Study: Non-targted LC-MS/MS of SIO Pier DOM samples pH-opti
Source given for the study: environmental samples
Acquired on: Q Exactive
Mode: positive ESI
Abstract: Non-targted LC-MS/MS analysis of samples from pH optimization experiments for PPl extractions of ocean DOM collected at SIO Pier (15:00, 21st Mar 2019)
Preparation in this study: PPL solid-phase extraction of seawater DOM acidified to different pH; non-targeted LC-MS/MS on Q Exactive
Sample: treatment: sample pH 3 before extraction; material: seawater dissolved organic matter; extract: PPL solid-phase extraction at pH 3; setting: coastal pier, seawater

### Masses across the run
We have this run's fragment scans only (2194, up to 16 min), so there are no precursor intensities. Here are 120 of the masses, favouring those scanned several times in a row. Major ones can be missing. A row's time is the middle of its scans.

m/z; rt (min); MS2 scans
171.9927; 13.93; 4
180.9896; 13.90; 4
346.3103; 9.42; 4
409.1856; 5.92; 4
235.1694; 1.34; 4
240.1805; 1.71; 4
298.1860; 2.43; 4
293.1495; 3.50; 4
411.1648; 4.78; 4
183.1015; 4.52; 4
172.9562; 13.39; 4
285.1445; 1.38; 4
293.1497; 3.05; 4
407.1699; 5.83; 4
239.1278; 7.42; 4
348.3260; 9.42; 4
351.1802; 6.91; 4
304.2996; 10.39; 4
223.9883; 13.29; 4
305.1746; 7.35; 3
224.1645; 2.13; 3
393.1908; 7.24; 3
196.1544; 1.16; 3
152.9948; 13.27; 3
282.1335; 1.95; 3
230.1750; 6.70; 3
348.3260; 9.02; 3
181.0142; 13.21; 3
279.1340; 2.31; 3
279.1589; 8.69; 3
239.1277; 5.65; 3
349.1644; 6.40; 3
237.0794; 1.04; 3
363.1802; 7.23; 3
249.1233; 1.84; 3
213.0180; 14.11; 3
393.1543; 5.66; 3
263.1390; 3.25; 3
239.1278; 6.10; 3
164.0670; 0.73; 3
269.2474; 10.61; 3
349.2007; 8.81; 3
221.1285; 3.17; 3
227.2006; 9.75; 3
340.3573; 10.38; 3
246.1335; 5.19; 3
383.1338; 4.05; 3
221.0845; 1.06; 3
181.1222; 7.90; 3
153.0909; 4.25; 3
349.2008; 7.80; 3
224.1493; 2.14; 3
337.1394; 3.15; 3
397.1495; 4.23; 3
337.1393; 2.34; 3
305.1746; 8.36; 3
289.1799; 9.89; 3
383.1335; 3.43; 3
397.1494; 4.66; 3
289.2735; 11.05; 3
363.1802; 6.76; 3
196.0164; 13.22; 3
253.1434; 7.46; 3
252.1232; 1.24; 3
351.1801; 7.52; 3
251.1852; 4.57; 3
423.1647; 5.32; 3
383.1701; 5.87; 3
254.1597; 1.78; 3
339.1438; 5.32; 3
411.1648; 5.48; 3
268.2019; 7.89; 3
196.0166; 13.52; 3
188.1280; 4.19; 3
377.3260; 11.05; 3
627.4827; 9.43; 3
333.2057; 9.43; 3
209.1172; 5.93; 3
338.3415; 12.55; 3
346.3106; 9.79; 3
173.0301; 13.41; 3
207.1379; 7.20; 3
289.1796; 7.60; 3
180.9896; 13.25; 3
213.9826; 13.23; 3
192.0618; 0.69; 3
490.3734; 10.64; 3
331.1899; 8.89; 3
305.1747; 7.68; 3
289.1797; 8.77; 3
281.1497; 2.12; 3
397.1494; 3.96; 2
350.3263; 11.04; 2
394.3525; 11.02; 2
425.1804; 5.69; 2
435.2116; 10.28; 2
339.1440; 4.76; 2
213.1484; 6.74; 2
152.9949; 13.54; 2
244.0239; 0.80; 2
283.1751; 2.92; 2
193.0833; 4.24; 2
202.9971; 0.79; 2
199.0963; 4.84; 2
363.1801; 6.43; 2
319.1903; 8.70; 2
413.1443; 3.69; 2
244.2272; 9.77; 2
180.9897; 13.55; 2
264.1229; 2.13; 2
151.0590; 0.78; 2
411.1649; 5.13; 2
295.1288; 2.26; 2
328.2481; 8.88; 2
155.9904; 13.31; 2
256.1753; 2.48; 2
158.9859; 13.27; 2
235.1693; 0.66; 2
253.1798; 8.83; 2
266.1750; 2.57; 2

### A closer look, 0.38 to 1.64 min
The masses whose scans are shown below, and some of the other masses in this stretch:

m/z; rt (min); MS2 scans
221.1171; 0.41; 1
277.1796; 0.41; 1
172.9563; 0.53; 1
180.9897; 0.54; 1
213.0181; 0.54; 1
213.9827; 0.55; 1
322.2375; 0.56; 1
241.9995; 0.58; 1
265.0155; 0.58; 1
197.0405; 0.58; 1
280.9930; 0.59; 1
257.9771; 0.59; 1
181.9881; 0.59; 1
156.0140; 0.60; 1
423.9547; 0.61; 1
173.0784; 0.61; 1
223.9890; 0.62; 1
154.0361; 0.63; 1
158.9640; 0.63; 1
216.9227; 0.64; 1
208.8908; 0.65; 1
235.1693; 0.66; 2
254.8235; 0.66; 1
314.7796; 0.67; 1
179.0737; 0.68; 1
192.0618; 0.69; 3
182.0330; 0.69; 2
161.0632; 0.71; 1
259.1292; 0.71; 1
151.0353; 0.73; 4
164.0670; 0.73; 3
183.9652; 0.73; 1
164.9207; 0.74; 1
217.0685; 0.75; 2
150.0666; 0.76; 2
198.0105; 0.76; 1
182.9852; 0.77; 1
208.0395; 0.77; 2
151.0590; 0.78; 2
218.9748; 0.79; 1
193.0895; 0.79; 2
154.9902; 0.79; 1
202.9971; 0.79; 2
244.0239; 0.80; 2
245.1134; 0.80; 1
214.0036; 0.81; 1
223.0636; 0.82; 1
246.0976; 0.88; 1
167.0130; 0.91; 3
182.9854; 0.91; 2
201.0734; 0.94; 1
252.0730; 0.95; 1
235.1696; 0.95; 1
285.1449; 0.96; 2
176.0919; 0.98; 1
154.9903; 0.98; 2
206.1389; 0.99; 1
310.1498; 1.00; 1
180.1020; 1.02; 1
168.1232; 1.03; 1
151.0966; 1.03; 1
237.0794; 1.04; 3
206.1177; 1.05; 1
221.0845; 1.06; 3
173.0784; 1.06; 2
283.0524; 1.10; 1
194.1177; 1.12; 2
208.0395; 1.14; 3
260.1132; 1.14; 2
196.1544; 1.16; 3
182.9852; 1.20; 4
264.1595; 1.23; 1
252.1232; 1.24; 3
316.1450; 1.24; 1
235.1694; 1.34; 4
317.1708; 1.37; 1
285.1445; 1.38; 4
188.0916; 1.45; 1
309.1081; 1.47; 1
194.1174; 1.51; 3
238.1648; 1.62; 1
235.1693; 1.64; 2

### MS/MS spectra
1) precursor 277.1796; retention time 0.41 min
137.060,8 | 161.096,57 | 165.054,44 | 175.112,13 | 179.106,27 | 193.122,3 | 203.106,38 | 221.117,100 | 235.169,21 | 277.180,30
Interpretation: The ion is C17H25O3+. (p = 1.00).
Fragment ions: 137.060 C8H9O2+ loss of C9H16O; 161.096 C11H13O+ loss of C6H12O2; 165.054 C9H9O3+ loss of C8H16; 175.112 C12H15O+ loss of C5H10O2; 179.106 C11H15O2+ loss of C6H10O; 203.106 C13H15O2+ loss of C4H10O; 221.117 C13H17O3+ loss of C4H8; 235.169 C15H23O2+ loss of C2H2O; 277.180 precursor

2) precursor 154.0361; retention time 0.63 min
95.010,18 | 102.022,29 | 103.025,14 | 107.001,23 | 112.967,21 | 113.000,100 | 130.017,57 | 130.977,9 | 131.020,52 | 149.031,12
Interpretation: Formula: undetermined. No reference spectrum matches.

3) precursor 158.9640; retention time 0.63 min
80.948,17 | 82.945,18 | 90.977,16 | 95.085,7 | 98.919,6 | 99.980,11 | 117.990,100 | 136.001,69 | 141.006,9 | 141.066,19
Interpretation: Formula: undetermined. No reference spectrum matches.

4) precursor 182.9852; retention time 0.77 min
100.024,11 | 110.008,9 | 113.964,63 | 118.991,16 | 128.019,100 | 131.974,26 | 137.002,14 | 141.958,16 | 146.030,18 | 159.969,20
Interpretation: Likely inorganic or metal-containing ion. This scan alone may not settle the call. (p = 0.78)

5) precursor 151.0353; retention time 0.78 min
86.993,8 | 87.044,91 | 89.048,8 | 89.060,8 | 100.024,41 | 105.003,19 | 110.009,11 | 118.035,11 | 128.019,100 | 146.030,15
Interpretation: Likely magnesium adduct ion: MgC5H7N2O2+. This scan alone may not settle the call. (p = 0.77)

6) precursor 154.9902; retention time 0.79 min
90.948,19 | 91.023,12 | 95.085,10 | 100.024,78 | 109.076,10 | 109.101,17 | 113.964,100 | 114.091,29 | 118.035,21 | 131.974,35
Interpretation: Likely iron adduct ion: FeC4H7N2O+. (p = 0.89)

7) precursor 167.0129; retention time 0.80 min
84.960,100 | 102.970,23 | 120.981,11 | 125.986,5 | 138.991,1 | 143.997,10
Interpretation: Likely inorganic or metal-containing ion. (p = 0.80)

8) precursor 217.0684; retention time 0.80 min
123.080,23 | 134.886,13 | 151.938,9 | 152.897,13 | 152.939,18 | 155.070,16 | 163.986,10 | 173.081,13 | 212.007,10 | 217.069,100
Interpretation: Formula: undetermined. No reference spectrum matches.

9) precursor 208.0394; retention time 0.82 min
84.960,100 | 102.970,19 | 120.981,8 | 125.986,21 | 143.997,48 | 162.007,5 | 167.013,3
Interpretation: Likely calcium adduct ion: CaC7H10N3O2+. (p = 0.80)

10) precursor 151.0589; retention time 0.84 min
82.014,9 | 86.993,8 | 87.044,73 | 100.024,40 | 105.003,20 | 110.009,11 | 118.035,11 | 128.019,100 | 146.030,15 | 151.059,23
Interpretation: Low-mass fragments fit 87.044 C4H7O2+. Formula: undetermined. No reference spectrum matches.

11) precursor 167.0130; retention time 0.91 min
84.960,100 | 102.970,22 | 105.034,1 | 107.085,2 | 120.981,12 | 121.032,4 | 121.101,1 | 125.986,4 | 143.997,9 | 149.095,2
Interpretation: Likely inorganic or metal-containing ion. (p = 0.80)

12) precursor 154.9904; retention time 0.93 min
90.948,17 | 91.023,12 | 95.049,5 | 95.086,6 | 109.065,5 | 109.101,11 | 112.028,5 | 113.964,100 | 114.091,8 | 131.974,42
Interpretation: Likely iron adduct ion: FeC4H7N2O+. (p = 0.92)

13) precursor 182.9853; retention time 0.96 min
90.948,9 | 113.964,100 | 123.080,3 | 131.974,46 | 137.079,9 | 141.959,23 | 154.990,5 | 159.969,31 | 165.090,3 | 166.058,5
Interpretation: Likely inorganic or metal-containing ion. This scan alone may not settle the call. (p = 0.78)

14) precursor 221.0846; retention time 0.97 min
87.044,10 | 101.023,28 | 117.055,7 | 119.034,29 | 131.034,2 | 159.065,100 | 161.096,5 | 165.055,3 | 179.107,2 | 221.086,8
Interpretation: Best ion formula, uncertain: C9H17O4S+. (p = 0.67).
Fragment ions: 87.044 C4H7O2+ loss of C5H10O2S; 101.023 C4H5O3+ loss of C5H12OS; 117.055 C5H9O3+ loss of C4H8OS; 119.034 C4H7O4+ loss of C5H10S; 159.065 C7H11O4+ loss of C2H6S; 221.086 precursor
Chance of each structure for C9H17O4S [M]+: 0.10 COC(=O)CC(=O)OCCC[S+](C)C (in silico); 0.03 C[S+](C)CCCOC(=O)CCC(=O)O (in silico); 0.87 none of these

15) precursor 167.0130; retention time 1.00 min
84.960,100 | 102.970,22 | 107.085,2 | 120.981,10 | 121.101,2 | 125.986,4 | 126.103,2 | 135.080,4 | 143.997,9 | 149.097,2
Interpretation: Likely inorganic or metal-containing ion. (p = 0.80)

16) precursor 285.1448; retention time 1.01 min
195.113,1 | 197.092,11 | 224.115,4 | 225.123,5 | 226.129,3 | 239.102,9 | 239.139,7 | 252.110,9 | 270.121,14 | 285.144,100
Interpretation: Likely Palythene, CC=CNC1=C(OC)C(=NCC(=O)O)CC(O)(CO)C1 (C13H20N2O5, [M+H]+). (p = 0.76). Likely class: Carboxylic acids and derivatives.
Fragment ions: 195.113 C10H15N2O2+ loss of C3H6O3; 197.092 C9H13N2O3+ loss of C4H8O2; 224.115 C11H16N2O3+•; 225.123 C11H17N2O3+ loss of C2H4O2; 239.102 C11H15N2O4+ loss of C2H6O; 239.139 C12H19N2O3+ loss of CH2O2; 252.110 C12H16N2O4+•; 270.121 C12H18N2O5+•; 285.144 precursor
Chance of each structure for C13H20N2O5 [M+H]+: 0.76 Palythene, CC=CNC1=C(OC)C(=NCC(=O)O)CC(O)(CO)C1; 0.24 none of these

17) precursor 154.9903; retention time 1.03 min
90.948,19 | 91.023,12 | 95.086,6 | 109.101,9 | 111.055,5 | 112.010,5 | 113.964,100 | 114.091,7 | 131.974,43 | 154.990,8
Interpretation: Likely iron adduct ion: FeC4H7N2O+. (p = 0.92)

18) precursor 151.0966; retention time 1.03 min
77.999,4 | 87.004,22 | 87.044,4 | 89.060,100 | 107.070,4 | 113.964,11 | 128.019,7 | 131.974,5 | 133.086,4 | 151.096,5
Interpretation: Likely Triethylene glycol, OCCOCCOCCO (C6H14O4, [M+H]+). (p = 0.72). Likely class: Organooxygen compounds.
Fragment ions: 89.060 C4H9O2+ loss of C2H6O2; 107.070 C4H11O3+ loss of C2H4O; 151.096 precursor
Chance of each structure for C6H14O4 [M+H]+: 0.72 Triethylene glycol, OCCOCCOCCO; 0.28 none of these

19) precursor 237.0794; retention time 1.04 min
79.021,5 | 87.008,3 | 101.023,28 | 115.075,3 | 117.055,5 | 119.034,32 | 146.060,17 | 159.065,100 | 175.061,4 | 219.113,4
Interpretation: Low-mass fragments fit 159.065 C7H11O4+, 119.034 C4H7O4+, 117.055 C5H9O3+, 101.023 C4H5O3+. Candidate ion formulas, none certain: C9H17O5S+, score 0.43. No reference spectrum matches.

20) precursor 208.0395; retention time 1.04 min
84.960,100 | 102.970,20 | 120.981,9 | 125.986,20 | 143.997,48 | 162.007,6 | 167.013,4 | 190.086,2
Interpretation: Likely calcium adduct ion: CaC7H10N3O2+. (p = 0.80)

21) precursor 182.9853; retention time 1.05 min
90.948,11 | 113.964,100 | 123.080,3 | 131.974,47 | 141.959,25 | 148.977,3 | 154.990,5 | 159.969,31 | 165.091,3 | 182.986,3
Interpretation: Likely inorganic or metal-containing ion. This scan alone may not settle the call. (p = 0.78)

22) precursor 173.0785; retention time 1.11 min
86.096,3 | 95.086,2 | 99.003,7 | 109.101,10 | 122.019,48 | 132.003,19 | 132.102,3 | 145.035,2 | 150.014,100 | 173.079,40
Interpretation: Appears at about the same time as scan 18, and together they fit one molecule, C6H14O4, as [M+H]+ there and [M+Na]+ here. So this ion is probably C6H14NaO4+.

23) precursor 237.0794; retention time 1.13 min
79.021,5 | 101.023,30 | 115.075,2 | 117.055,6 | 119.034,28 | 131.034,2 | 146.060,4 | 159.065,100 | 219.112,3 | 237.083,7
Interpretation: Low-mass fragments fit 159.065 C7H11O4+, 119.034 C4H7O4+, 117.055 C5H9O3+, 101.023 C4H5O3+. Candidate ion formulas, none certain: C9H17O5S+, score 0.47. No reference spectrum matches.

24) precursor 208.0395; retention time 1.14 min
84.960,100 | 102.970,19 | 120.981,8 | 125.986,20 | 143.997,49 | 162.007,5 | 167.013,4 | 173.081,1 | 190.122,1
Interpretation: Likely calcium adduct ion: CaC7H10N3O2+. (p = 0.80)

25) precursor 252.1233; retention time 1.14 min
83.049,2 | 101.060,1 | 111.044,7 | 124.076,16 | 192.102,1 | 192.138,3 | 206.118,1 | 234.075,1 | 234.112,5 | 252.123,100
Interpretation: The ion is C13H18NO4+. (p = 1.00).
Fragment ions: 83.049 C5H7O+ loss of C8H11NO3; 101.060 C5H9O2+ loss of C8H9NO2; 111.044 C6H7O2+ loss of C7H11NO2; 124.076 C7H10NO+ loss of C6H8O3; 192.102 C11H14NO2+ loss of C2H4O2; 206.118 C12H16NO2+ loss of CH2O2; 234.112 C13H16NO3+ loss of H2O; 252.123 precursor

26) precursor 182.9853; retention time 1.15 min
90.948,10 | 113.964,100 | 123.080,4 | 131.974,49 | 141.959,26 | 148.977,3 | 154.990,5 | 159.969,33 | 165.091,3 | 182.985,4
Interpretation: Likely inorganic or metal-containing ion. This scan alone may not settle the call. (p = 0.78)

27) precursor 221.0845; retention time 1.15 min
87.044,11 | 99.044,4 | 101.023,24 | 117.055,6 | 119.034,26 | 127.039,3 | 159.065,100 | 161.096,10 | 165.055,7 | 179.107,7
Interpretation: Best ion formula, uncertain: C9H17O4S+. (p = 0.67).
Fragment ions: 87.044 C4H7O2+ loss of C5H10O2S; 99.044 C5H7O2+ loss of C4H10O2S; 101.023 C4H5O3+ loss of C5H12OS; 117.055 C5H9O3+ loss of C4H8OS; 119.034 C4H7O4+ loss of C5H10S; 159.065 C7H11O4+ loss of C2H6S
Chance of each structure for C9H17O4S [M]+: 0.10 COC(=O)CC(=O)OCCC[S+](C)C (in silico); 0.03 C[S+](C)CCCOC(=O)CCC(=O)O (in silico); 0.87 none of these

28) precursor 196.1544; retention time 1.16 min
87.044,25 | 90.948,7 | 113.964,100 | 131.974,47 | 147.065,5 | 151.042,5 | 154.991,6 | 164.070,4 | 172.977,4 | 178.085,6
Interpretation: Likely inorganic or metal-containing ion. This scan alone may not settle the call. (p = 0.78)

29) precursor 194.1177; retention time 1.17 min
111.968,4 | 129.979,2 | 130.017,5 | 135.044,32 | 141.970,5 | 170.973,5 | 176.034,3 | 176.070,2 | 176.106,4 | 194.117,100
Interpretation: Ion C11H16NO2+, likely [M+H]+ of C11H15NO2; structure open. (p = 0.92).
Fragment ions: 135.044 C8H7O2+ loss of C3H9N; 176.106 C11H14NO+ loss of H2O; 194.117 precursor
Chance of each structure for C11H15NO2 [M+H]+: 0.31 2-phenyl-2-(propylamino)acetic acid, CCCNC(C(=O)O)c1ccccc1; 0.69 none of these

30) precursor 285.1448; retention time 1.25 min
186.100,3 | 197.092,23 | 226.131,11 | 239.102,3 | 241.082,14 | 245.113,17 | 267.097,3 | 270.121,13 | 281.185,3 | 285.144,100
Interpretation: Ion C13H21N2O5+, likely [M+H]+ of C13H20N2O5; structure open. (p = 0.88). Likely class: Carboxylic acids and derivatives.
Fragment ions: 197.092 C9H13N2O3+ loss of C4H8O2; 226.131 C11H18N2O3+•; 239.102 C11H15N2O4+ loss of C2H6O; 241.082 C10H13N2O5+ loss of C3H8; 245.113 C10H17N2O5+ loss of C3H4; 270.121 C12H18N2O5+•; 285.144 precursor
Chance of each structure for C13H20N2O5 [M+H]+: 0.49 Palythene, CC=CNC1=C(OC)C(=NCC(=O)O)CC(O)(CO)C1; 0.51 none of these

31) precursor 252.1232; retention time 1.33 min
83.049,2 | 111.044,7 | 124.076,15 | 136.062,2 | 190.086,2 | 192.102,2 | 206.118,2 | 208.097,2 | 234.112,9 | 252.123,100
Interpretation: The ion is C13H18NO4+. (p = 1.00).
Fragment ions: 83.049 C5H7O+ loss of C8H11NO3; 111.044 C6H7O2+ loss of C7H11NO2; 124.076 C7H10NO+ loss of C6H8O3; 190.086 C11H12NO2+ loss of C2H6O2; 192.102 C11H14NO2+ loss of C2H4O2; 206.118 C12H16NO2+ loss of CH2O2; 208.097 C11H14NO3+ loss of C2H4O; 234.112 C13H16NO3+ loss of H2O; 252.123 precursor

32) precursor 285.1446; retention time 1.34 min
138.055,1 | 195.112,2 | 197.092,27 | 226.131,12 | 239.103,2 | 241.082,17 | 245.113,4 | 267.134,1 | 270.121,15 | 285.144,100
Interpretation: Neutral formula C13H20N2O5 ([M+H]+); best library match Palythene, SMILES CC=CNC1=C(OC)C(=NCC(=O)O)CC(O)(CO)C1. Could also be CCC=NC1=C(OC)C(=NCC(=O)O)CC(O)(CO)C1. Class: Carboxylic acids and derivatives.
Fragment ions: 138.055 C7H8NO2+ loss of C6H13NO3; 195.112 C10H15N2O2+ loss of C3H6O3; 197.092 C9H13N2O3+ loss of C4H8O2; 226.131 C11H18N2O3+•; 239.103 C11H15N2O4+ loss of C2H6O; 241.082 C10H13N2O5+ loss of C3H8; 267.134 C13H19N2O4+ loss of H2O; 270.121 C12H18N2O5+•; 285.144 precursor

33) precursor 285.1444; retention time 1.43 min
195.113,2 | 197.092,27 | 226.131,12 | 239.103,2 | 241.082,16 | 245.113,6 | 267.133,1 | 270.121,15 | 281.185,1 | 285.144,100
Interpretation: Palythene, C13H20N2O5, [M+H]+, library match (level 2). SMILES CC=CNC1=C(OC)C(=NCC(=O)O)CC(O)(CO)C1 Alternative with the same formula: CCC=NC1=C(OC)C(=NCC(=O)O)CC(O)(CO)C1. Compound class: Organic acids and derivatives / Carboxylic acids and derivatives.
Fragment ions: 195.113 C10H15N2O2+ loss of C3H6O3; 197.092 C9H13N2O3+ loss of C4H8O2; 226.131 C11H18N2O3+•; 239.103 C11H15N2O4+ loss of C2H6O; 241.082 C10H13N2O5+ loss of C3H8; 267.133 C13H19N2O4+ loss of H2O; 270.121 C12H18N2O5+•; 285.144 precursor

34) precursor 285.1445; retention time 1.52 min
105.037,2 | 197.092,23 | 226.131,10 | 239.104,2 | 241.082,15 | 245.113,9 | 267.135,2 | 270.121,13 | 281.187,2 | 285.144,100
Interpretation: Ion C13H21N2O5+, likely [M+H]+ of C13H20N2O5; structure open. (p = 0.89). Likely class: Carboxylic acids and derivatives.
Fragment ions: 197.092 C9H13N2O3+ loss of C4H8O2; 226.131 C11H18N2O3+•; 241.082 C10H13N2O5+ loss of C3H8; 245.113 C10H17N2O5+ loss of C3H4; 267.135 C13H19N2O4+ loss of H2O; 270.121 C12H18N2O5+•; 285.144 precursor
Chance of each structure for C13H20N2O5 [M+H]+: 0.49 Palythene, CC=CNC1=C(OC)C(=NCC(=O)O)CC(O)(CO)C1; 0.51 none of these

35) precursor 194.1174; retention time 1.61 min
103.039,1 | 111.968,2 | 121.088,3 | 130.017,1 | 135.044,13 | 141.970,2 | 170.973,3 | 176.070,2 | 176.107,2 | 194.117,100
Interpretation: Ion C11H16NO2+, likely [M+H]+ of C11H15NO2; structure open. (p = 0.95).
Fragment ions: 121.088 C8H11N+•; 135.044 C8H7O2+ loss of C3H9N; 176.107 C11H14NO+ loss of H2O; 194.117 precursor

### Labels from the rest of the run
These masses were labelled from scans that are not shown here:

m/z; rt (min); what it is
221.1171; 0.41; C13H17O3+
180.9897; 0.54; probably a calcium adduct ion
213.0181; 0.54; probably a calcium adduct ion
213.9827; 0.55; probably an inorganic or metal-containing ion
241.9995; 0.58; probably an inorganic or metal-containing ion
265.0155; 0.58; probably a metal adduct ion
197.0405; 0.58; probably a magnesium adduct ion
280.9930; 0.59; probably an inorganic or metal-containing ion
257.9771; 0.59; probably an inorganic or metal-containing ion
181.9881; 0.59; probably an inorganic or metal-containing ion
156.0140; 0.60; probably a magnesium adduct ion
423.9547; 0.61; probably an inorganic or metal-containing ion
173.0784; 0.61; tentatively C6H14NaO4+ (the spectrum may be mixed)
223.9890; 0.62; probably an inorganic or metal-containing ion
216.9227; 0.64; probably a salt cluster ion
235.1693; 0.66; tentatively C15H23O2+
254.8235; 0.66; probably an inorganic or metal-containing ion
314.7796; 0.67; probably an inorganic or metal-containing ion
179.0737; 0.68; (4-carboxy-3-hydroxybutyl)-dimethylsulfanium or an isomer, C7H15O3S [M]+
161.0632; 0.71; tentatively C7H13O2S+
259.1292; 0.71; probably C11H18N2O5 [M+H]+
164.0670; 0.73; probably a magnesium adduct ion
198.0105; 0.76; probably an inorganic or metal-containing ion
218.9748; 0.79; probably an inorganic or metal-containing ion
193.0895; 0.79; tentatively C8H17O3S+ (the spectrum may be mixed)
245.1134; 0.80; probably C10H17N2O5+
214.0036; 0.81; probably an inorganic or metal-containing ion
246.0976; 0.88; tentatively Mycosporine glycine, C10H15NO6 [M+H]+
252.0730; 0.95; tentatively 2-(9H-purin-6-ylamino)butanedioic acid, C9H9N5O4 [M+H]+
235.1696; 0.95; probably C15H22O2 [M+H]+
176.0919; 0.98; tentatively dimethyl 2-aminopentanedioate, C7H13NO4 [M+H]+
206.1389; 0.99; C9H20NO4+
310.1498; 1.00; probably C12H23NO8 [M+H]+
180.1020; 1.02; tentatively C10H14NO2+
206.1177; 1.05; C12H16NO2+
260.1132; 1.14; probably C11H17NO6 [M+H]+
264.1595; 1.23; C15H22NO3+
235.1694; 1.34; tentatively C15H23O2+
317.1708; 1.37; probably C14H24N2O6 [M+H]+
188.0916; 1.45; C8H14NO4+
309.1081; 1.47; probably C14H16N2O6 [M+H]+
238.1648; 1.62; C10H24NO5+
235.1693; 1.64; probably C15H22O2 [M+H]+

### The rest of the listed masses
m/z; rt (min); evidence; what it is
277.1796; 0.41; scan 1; C17H25O3+
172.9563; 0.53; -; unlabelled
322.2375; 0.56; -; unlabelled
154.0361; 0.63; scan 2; unlabelled
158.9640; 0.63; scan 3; unlabelled
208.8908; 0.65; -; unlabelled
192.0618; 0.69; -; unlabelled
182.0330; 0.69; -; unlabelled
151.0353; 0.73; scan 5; probably a magnesium adduct ion
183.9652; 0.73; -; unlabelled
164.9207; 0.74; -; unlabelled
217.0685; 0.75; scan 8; unlabelled
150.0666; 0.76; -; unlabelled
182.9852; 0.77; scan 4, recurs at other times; probably an inorganic or metal-containing ion (perhaps background, or a peak's tail)
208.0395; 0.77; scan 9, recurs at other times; probably a calcium adduct ion (perhaps background, or a peak's tail)
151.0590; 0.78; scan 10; unlabelled
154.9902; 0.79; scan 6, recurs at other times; probably an iron adduct ion (perhaps background, or a peak's tail)
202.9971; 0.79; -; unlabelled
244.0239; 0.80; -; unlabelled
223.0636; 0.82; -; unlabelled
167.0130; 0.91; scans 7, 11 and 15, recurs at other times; probably an inorganic or metal-containing ion (perhaps background, or a peak's tail)
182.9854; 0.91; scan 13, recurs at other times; probably an inorganic or metal-containing ion (perhaps background, or a peak's tail)
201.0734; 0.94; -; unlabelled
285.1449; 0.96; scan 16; likely Palythene, C13H20N2O5 [M+H]+
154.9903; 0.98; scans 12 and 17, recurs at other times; probably an iron adduct ion (perhaps background, or a peak's tail)
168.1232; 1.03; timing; probably [M+NH4]+ of the molecule that gives 151.0966 (likely Triethylene glycol), usually a lab contaminant
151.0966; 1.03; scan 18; likely Triethylene glycol, C6H14O4 [M+H]+, usually a lab contaminant
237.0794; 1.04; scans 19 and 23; unlabelled
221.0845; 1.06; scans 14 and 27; tentatively C9H17O4S+
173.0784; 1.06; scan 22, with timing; probably [M+Na]+ of the molecule that gives 151.0966 (likely Triethylene glycol), usually a lab contaminant
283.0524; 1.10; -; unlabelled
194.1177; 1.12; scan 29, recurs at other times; probably C11H15NO2 [M+H]+ (perhaps background, or a peak's tail)
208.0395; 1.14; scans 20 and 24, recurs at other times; probably a calcium adduct ion (perhaps background, or a peak's tail)
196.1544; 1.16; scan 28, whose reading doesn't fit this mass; unlabelled
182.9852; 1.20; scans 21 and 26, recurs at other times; probably an inorganic or metal-containing ion (perhaps background, or a peak's tail)
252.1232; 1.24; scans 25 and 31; C13H18NO4+
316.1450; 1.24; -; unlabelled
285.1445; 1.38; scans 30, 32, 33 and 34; putatively Palythene or an isomer, C13H20N2O5 [M+H]+
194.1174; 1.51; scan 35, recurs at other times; probably C11H15NO2 [M+H]+ (perhaps background, or a peak's tail)

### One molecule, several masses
- At 1.03 min, 3 masses probably come from one molecule, likely Triethylene glycol (C6H14O4), usually a lab contaminant: 151.0966 [M+H]+, 173.0784 [M+Na]+ and 168.1232 [M+NH4]+.